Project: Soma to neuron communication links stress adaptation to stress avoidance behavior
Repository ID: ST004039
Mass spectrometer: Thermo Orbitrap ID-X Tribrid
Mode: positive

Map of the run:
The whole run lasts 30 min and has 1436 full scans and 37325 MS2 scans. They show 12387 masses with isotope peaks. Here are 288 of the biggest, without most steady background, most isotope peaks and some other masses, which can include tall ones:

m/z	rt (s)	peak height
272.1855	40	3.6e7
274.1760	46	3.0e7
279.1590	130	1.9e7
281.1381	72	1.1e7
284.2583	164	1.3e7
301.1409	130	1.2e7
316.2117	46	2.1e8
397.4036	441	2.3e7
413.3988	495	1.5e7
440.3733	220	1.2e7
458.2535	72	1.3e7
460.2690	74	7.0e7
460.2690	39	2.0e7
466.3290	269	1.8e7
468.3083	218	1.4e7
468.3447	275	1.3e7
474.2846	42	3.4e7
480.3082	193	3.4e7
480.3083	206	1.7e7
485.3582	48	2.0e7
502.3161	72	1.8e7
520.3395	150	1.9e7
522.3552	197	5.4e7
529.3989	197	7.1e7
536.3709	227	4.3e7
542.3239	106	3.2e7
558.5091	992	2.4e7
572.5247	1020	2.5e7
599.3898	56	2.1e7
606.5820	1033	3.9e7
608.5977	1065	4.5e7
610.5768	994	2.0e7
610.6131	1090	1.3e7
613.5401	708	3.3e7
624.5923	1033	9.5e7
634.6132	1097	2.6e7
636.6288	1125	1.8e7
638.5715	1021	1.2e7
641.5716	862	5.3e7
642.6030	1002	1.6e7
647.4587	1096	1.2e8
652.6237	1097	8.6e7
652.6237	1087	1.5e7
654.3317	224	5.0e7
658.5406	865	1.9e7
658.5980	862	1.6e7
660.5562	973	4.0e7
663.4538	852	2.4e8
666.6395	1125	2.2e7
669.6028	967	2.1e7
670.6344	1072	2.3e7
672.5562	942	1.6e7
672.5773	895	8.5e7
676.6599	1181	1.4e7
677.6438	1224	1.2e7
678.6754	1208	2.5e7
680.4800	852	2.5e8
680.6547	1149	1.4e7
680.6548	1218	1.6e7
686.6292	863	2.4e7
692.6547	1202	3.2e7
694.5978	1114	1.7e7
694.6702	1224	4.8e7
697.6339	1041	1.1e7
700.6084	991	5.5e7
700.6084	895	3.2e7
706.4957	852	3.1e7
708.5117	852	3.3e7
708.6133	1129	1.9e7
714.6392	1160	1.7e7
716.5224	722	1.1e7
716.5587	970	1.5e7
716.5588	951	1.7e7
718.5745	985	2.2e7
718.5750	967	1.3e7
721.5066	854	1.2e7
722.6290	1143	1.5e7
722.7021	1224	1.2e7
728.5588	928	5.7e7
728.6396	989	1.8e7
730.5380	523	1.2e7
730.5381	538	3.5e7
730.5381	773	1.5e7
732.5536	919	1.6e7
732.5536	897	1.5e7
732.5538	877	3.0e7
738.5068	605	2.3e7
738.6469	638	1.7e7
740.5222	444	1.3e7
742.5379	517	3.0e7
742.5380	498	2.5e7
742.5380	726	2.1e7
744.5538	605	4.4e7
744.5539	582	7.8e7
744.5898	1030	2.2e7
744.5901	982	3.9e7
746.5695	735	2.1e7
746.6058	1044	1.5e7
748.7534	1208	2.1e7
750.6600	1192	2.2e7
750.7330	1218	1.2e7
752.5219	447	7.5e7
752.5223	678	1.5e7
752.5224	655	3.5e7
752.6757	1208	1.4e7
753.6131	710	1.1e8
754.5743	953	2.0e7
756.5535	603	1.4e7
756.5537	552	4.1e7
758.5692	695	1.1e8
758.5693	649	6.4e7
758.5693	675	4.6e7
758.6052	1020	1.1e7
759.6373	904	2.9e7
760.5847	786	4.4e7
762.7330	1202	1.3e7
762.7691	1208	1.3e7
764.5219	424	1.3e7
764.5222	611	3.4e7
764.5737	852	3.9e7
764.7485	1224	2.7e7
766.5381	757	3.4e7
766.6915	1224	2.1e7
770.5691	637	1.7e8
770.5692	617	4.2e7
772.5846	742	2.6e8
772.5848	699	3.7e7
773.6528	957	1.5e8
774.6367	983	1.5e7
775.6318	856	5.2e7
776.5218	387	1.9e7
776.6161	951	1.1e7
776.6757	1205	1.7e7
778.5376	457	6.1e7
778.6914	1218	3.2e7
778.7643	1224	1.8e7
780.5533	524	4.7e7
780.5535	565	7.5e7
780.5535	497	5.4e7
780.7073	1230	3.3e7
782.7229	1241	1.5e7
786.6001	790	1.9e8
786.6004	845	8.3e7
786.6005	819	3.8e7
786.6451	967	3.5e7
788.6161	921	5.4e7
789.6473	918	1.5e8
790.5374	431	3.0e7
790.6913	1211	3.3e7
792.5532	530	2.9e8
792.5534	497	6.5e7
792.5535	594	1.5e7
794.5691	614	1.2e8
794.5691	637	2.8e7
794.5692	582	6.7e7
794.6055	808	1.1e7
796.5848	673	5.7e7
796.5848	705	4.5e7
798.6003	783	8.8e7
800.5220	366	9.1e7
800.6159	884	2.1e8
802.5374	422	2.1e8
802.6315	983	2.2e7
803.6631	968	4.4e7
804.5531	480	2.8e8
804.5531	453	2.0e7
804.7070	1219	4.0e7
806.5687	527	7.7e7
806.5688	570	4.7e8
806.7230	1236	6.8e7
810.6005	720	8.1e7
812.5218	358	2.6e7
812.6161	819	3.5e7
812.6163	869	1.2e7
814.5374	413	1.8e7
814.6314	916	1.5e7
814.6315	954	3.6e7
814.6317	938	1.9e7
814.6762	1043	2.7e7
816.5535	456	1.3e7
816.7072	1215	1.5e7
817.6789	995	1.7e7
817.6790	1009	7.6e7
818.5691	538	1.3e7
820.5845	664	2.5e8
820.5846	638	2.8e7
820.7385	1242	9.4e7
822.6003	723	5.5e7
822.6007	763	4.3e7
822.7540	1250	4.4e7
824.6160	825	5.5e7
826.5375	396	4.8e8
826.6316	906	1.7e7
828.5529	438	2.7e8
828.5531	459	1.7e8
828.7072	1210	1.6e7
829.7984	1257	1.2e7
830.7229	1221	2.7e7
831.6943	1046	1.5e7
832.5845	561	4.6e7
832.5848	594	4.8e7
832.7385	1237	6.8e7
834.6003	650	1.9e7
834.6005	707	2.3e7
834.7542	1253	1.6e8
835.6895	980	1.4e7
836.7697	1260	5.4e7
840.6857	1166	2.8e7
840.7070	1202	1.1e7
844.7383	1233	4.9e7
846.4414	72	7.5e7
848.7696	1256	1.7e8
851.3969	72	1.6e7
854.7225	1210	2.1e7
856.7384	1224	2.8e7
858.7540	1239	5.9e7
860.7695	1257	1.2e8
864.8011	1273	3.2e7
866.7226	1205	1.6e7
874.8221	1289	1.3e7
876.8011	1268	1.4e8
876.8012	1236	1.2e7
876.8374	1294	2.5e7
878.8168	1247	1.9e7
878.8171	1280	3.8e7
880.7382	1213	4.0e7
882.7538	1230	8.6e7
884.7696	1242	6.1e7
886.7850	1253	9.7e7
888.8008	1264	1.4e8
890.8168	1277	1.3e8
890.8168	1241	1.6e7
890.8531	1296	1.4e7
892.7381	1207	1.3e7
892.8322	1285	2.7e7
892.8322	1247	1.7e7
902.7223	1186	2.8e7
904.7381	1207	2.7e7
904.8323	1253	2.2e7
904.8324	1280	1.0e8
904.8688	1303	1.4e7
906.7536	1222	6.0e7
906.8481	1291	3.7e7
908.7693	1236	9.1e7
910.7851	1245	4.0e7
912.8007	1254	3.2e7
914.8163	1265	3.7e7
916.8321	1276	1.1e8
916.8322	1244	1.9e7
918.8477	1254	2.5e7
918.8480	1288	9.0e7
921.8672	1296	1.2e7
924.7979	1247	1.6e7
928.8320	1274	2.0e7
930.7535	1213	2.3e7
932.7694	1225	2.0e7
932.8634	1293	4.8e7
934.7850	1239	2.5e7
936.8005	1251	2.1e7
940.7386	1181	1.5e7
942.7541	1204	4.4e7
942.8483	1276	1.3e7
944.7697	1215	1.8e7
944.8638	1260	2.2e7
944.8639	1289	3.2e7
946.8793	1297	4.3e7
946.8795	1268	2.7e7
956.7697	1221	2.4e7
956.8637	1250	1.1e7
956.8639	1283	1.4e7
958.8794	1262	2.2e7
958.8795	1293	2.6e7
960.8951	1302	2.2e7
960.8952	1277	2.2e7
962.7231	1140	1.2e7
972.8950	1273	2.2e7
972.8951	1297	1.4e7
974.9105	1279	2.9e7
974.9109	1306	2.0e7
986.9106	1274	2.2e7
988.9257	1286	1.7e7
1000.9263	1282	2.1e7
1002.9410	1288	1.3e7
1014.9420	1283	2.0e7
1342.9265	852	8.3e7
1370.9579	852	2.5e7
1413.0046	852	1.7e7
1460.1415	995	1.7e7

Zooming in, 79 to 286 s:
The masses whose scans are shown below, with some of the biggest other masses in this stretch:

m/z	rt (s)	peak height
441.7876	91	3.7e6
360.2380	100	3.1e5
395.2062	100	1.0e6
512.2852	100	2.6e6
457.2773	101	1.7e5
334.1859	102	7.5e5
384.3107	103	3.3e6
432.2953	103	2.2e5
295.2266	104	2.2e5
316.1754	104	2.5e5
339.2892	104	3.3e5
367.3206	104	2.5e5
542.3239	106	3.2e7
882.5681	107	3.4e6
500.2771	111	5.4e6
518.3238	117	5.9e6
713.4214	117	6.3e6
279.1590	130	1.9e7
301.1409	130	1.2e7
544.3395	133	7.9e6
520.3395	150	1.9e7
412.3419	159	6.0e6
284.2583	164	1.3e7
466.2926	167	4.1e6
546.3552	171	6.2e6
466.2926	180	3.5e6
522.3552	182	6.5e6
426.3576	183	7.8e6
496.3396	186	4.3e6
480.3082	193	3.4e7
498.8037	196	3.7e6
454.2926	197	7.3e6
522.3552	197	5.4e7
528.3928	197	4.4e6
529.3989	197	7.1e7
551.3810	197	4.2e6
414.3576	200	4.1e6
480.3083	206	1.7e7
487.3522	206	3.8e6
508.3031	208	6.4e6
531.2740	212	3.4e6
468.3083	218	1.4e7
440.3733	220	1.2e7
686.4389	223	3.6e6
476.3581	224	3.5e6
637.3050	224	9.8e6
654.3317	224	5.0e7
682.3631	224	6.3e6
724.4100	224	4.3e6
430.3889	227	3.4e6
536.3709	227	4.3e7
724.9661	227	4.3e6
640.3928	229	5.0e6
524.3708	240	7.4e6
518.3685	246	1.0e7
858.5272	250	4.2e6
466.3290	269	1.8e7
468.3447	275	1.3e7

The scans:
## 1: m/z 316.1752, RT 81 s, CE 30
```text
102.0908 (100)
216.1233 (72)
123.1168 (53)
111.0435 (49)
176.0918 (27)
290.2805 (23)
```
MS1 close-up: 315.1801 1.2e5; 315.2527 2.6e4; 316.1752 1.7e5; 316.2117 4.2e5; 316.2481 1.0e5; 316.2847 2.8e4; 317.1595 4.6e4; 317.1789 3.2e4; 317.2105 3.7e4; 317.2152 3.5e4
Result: Best ion formula, uncertain: C15H26NO6+. The spectrum may be mixed.
Peaks:
216.1233 = C10H18NO4+
176.0918 = C7H14NO4+
123.1168 = C9H15+
111.0435 = C6H7O2+
102.0908 = C5H12NO+

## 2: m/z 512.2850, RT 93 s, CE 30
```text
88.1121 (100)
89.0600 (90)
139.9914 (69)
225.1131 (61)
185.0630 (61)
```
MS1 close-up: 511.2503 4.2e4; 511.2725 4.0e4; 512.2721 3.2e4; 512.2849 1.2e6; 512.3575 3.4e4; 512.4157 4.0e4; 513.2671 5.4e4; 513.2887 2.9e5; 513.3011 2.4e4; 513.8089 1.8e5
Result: Best ion formula, uncertain: C26H42NO9+. A better scan would help confirm this.

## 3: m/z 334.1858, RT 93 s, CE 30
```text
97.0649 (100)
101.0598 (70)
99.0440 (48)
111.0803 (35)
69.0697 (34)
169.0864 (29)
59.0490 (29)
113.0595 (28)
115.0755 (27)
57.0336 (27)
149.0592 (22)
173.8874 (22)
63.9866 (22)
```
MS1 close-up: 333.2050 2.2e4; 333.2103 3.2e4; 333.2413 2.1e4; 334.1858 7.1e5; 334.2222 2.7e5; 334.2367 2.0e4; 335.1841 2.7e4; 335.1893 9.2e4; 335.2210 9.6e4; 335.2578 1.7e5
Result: Ion formula C15H28NO7+; adduct and structure open. A better scan would help confirm this.
Peaks:
169.0864 = C9H13O3+
149.0592 = C9H9O2+
115.0755 = C6H11O2+
113.0595 = C6H9O2+
111.0803 = C7H11O+
101.0598 = C5H9O2+
99.0440 = C5H7O2+
97.0649 = C6H9O+
69.0697 = C5H9+
59.0490 = C3H7O+
57.0336 = C3H5O+

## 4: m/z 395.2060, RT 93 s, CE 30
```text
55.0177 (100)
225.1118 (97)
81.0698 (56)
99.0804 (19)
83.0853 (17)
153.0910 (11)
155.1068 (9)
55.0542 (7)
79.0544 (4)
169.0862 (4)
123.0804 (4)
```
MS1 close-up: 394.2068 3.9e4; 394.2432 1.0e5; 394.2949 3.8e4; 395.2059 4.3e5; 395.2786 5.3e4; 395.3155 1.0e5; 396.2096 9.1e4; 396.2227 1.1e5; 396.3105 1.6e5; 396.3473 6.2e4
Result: Best ion formula, uncertain: C21H31O7+.
Peaks:
225.1118 = C12H17O4+
155.1068 = C9H15O2+
153.0910 = C9H13O2+
99.0804 = C6H11O+
83.0853 = C6H11+
81.0698 = C6H9+
79.0544 = C6H7+
55.0542 = C4H7+
55.0177 = C3H3O+

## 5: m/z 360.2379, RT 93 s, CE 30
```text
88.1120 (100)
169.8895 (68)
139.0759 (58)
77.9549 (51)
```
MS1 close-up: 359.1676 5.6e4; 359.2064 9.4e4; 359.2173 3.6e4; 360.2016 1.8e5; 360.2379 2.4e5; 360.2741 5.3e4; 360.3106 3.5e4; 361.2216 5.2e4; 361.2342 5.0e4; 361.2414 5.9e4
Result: Ion formula C18H34NO6+; adduct and structure open. A better scan would help confirm this. The spectrum may be mixed.
Peaks:
139.0759 = C8H11O2+
88.1120 = C5H14N+

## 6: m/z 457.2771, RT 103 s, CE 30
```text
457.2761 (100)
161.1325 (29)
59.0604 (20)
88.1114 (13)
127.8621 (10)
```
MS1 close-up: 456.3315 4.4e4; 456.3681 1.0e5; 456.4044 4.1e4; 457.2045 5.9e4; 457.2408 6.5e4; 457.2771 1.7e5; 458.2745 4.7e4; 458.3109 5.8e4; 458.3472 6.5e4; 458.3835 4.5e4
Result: Ion formula C22H42NaO8+; adduct and structure open. This ion alone may not settle the call. The spectrum may be mixed.

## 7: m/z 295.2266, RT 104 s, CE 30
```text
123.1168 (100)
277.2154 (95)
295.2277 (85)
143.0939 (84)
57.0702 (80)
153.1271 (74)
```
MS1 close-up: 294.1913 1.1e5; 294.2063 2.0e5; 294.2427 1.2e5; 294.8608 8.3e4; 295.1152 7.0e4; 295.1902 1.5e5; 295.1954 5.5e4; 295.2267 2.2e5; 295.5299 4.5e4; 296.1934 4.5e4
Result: Ion formula C18H31O3+; adduct and structure open.
Peaks:
295.2277 = C18H31O3+ (precursor)
277.2154 = C18H29O2+
153.1271 = C10H17O+
123.1168 = C9H15+
57.0702 = C4H9+

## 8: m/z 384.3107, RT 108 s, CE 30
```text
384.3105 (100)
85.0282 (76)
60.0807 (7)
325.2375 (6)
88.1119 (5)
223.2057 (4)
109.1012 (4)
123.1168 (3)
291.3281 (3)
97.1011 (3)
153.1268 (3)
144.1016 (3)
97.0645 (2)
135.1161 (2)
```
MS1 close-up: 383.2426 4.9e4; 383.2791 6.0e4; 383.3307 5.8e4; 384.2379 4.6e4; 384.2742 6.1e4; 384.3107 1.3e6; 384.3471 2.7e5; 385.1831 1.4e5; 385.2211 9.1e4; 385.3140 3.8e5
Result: CAR 15:1, C22H41NO4, [M+H]+; acylcarnitine by its class-specific fragments.
Peaks:
384.3105 = C22H42NO4+ (precursor)
325.2375 = C19H33O4+
223.2057 = C15H27O+
123.1168 = C9H15+
109.1012 = C8H13+
88.1119 = C5H14N+
85.0282 = C4H5O2+
60.0807 = C3H10N+

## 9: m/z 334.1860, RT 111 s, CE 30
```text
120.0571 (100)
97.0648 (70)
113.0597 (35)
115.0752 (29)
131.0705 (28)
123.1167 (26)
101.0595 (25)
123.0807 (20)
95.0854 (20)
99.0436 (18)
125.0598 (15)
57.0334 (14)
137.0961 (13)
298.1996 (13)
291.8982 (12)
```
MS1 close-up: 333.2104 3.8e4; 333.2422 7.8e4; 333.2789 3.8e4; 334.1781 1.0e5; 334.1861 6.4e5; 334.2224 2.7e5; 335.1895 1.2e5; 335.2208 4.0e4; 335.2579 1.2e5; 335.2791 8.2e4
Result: Ion formula C15H28NO7+; adduct and structure open. A better scan would help confirm this.
Peaks:
137.0961 = C9H13O+
131.0705 = C6H11O3+
125.0598 = C7H9O2+
123.1167 = C9H15+
123.0807 = C8H11O+
120.0571 = C8H8O+•
115.0752 = C6H11O2+
113.0597 = C6H9O2+
101.0595 = C5H9O2+
99.0436 = C5H7O2+
97.0648 = C6H9O+
95.0854 = C7H11+
57.0334 = C3H5O+

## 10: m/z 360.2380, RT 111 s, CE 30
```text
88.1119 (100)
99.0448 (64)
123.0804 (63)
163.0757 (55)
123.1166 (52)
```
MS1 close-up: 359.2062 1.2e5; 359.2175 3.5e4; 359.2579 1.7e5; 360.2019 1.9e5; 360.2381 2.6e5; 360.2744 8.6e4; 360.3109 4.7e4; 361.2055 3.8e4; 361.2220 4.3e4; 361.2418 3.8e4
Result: Best ion formula, uncertain: C18H34NO6+. A better scan would help confirm this. The spectrum may be mixed.
Peaks:
163.0757 = C10H11O2+
123.1166 = C9H15+
123.0804 = C8H11O+
99.0448 = C5H7O2+
88.1119 = C5H14N+

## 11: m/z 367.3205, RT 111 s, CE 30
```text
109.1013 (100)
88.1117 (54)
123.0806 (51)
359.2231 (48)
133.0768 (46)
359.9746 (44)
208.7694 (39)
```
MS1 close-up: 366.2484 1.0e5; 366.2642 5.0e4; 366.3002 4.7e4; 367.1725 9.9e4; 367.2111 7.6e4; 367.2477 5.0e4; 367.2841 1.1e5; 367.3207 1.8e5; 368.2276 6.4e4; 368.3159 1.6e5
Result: Ion formula C23H43O3+; adduct and structure open. A better scan would help confirm this. Some main peaks are unassigned, so the spectrum may be mixed. The spectrum may be mixed.

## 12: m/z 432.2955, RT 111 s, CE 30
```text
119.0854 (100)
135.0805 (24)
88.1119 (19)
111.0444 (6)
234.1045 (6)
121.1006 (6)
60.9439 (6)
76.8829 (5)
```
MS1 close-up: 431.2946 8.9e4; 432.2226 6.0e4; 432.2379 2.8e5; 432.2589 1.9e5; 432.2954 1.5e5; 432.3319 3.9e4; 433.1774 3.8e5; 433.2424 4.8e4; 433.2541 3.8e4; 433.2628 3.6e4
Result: Ranked ion formulas (unconfirmed): C22H42NO7+, score 0.81. Under C22H42NO7+: assigned ions: 135.0805 C9H11O+, 121.1006 C9H13+, 119.0854 C9H11+, 111.0444 C6H7O2+. The spectrum may be mixed.

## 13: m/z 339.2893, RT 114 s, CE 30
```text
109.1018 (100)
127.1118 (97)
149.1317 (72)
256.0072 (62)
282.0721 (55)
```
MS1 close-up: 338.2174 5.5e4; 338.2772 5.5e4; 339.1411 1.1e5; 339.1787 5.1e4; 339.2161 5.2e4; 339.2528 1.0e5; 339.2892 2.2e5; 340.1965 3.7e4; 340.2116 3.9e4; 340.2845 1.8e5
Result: Ion formula C21H39O3+; adduct and structure open.
Chance of each structure for C21H38O3 [M+H]+:
Glycidyl oleate, CCCCCCCCC=CCCCCCCCC(=O)OCC1CO1: 25%
other: 75%
Peaks:
149.1317 = C11H17+
127.1118 = C8H15O+
109.1018 = C8H13+

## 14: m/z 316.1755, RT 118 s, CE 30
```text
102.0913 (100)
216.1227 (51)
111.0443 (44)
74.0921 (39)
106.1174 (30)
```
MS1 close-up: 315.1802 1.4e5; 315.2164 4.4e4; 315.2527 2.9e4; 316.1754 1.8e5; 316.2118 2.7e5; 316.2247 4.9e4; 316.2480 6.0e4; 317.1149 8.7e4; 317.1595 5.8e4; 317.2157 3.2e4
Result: Ion formula C15H26NO6+; adduct and structure open. A better scan would help confirm this. The spectrum may be mixed.
Peaks:
216.1227 = C10H18NO4+
111.0443 = C6H7O2+
102.0913 = C5H12NO+

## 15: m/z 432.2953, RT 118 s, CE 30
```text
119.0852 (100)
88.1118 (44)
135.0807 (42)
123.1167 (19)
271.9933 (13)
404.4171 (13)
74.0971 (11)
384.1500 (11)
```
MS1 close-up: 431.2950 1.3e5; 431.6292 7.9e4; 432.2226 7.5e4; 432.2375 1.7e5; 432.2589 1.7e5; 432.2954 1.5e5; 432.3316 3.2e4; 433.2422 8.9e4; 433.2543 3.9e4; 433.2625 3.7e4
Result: Small ions: 123.1167 C9H15+, 119.0852 C9H11+, 88.1118 C5H14N+. The spectrum may be mixed.

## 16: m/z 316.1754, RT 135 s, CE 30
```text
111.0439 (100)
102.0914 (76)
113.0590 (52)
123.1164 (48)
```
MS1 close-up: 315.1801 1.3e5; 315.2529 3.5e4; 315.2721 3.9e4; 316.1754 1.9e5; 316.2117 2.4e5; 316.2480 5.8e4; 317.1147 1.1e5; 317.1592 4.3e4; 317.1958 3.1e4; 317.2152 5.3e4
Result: Best ion formula, uncertain: C15H26NO6+. The spectrum may be mixed.
Peaks:
123.1164 = C9H15+
113.0590 = C6H9O2+
111.0439 = C6H7O2+
102.0914 = C5H12NO+

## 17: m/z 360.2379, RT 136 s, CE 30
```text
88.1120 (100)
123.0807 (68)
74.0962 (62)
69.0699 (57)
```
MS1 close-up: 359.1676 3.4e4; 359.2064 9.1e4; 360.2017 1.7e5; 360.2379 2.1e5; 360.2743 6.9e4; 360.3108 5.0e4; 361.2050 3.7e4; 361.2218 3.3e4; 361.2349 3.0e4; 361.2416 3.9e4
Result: Best ion formula, uncertain: C18H34NO6+. The spectrum may be mixed.
Peaks:
123.0807 = C8H11O+
88.1120 = C5H14N+
74.0962 = C4H12N+
69.0699 = C5H9+

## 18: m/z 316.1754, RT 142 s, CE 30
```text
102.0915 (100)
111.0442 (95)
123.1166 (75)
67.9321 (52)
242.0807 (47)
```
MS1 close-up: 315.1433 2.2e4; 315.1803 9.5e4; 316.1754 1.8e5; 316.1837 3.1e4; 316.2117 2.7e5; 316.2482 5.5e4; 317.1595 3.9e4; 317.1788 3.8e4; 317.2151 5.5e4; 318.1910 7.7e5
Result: Best ion formula, uncertain: C15H26NO6+. The spectrum may be mixed.
Peaks:
123.1166 = C9H15+
111.0442 = C6H7O2+
102.0915 = C5H12NO+

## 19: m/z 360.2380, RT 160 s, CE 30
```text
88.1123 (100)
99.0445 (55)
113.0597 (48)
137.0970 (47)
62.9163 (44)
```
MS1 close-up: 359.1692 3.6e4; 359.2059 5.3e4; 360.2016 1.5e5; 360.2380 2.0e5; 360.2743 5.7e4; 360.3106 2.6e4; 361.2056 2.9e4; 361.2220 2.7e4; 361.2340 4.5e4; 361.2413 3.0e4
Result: Best ion formula, uncertain: C18H34NO6+. The spectrum may be mixed.
Peaks:
113.0597 = C6H9O2+
99.0445 = C5H7O2+
88.1123 = C5H14N+

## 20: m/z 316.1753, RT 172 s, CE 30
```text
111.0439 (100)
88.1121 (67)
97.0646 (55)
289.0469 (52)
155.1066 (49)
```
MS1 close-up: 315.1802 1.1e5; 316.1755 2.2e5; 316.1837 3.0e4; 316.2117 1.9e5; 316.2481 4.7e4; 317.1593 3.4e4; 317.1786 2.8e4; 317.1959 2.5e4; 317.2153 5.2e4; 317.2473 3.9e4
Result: Best ion formula, uncertain: C15H26NO6+. The spectrum may be mixed.
Peaks:
155.1066 = C9H15O2+
111.0439 = C6H7O2+
97.0646 = C6H9O+
88.1121 = C5H14N+

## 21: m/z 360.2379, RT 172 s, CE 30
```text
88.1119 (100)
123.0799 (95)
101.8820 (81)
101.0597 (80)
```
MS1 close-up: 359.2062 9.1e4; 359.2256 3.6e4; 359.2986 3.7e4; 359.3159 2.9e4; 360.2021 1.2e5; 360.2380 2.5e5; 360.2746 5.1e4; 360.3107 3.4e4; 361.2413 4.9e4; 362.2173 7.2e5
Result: Best ion formula, uncertain: C18H34NO6+.
Peaks:
123.0799 = C8H11O+
101.0597 = C5H9O2+
88.1119 = C5H14N+

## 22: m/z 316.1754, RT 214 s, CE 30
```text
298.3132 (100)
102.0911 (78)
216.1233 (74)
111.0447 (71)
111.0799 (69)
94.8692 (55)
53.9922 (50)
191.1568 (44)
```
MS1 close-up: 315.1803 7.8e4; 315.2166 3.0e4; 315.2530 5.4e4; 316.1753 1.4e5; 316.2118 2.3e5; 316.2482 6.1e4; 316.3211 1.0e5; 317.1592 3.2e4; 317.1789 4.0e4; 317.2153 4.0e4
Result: Best ion formula, uncertain: C15H26NO6+. This ion alone may not settle the call. The spectrum may be mixed.
Peaks:
216.1233 = C10H18NO4+
111.0799 = C7H11O+
111.0447 = C6H7O2+
102.0911 = C5H12NO+

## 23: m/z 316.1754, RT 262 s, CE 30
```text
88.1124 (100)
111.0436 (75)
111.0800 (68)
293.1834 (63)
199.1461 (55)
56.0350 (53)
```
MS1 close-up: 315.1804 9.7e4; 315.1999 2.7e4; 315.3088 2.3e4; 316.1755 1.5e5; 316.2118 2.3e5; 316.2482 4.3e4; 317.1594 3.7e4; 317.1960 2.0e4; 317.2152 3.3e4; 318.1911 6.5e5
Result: Best ion formula, uncertain: C15H26NO6+. The spectrum may be mixed.
Peaks:
111.0800 = C7H11O+
111.0436 = C6H7O2+

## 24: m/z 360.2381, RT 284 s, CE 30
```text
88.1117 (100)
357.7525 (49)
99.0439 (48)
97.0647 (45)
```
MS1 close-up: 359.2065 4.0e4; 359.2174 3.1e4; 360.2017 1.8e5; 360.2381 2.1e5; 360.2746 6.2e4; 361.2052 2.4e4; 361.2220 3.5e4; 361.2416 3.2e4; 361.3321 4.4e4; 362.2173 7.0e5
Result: Best ion formula, uncertain: C18H34NO6+. A better scan would help confirm this. The spectrum may be mixed.
Peaks:
99.0439 = C5H7O2+
97.0647 = C6H9O+
88.1117 = C5H14N+

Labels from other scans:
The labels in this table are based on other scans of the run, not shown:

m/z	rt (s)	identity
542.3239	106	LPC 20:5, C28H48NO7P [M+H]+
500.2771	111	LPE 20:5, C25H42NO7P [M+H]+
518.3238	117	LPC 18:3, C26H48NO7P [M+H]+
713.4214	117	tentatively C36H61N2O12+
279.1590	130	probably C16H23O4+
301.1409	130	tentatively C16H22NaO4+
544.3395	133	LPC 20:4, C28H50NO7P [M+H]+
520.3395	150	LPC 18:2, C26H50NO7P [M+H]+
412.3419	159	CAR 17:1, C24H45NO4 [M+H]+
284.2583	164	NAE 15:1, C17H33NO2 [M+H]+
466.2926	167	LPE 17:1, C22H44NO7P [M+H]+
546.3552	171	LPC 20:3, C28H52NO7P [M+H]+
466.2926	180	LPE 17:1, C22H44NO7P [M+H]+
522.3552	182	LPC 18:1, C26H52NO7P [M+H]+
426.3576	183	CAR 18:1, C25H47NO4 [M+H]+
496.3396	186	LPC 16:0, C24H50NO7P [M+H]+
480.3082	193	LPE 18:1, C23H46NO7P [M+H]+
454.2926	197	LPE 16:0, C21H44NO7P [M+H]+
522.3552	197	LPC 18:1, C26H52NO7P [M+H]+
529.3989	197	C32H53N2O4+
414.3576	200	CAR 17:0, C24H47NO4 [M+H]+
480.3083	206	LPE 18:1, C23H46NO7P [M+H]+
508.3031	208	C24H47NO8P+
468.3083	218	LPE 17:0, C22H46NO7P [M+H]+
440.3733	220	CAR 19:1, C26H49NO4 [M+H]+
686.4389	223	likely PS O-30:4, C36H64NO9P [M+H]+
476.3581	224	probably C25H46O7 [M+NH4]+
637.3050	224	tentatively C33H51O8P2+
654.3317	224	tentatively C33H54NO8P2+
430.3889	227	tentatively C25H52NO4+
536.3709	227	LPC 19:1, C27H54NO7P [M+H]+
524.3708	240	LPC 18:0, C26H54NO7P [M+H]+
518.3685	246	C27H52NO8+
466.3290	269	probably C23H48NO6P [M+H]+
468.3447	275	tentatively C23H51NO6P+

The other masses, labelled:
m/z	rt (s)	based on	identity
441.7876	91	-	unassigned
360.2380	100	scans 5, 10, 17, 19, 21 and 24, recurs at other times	probably C18H34NO6+ (the spectrum may be mixed) (perhaps background, or a peak's tail)
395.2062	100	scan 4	tentatively C21H31O7+
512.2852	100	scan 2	tentatively C26H42NO9+
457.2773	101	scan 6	probably C22H42NaO8+ (the spectrum may be mixed)
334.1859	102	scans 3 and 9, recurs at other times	probably C15H28NO7+ (perhaps background, or a peak's tail)
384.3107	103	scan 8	CAR 15:1, C22H41NO4 [M+H]+
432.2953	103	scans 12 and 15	unassigned
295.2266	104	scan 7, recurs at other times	C18H31O3+ (perhaps background, or a peak's tail)
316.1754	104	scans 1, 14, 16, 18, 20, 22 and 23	tentatively C15H26NO6+ (the spectrum may be mixed)
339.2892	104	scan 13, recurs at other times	C21H39O3+ (perhaps background, or a peak's tail)
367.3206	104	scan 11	probably C23H43O3+ (the spectrum may be mixed)
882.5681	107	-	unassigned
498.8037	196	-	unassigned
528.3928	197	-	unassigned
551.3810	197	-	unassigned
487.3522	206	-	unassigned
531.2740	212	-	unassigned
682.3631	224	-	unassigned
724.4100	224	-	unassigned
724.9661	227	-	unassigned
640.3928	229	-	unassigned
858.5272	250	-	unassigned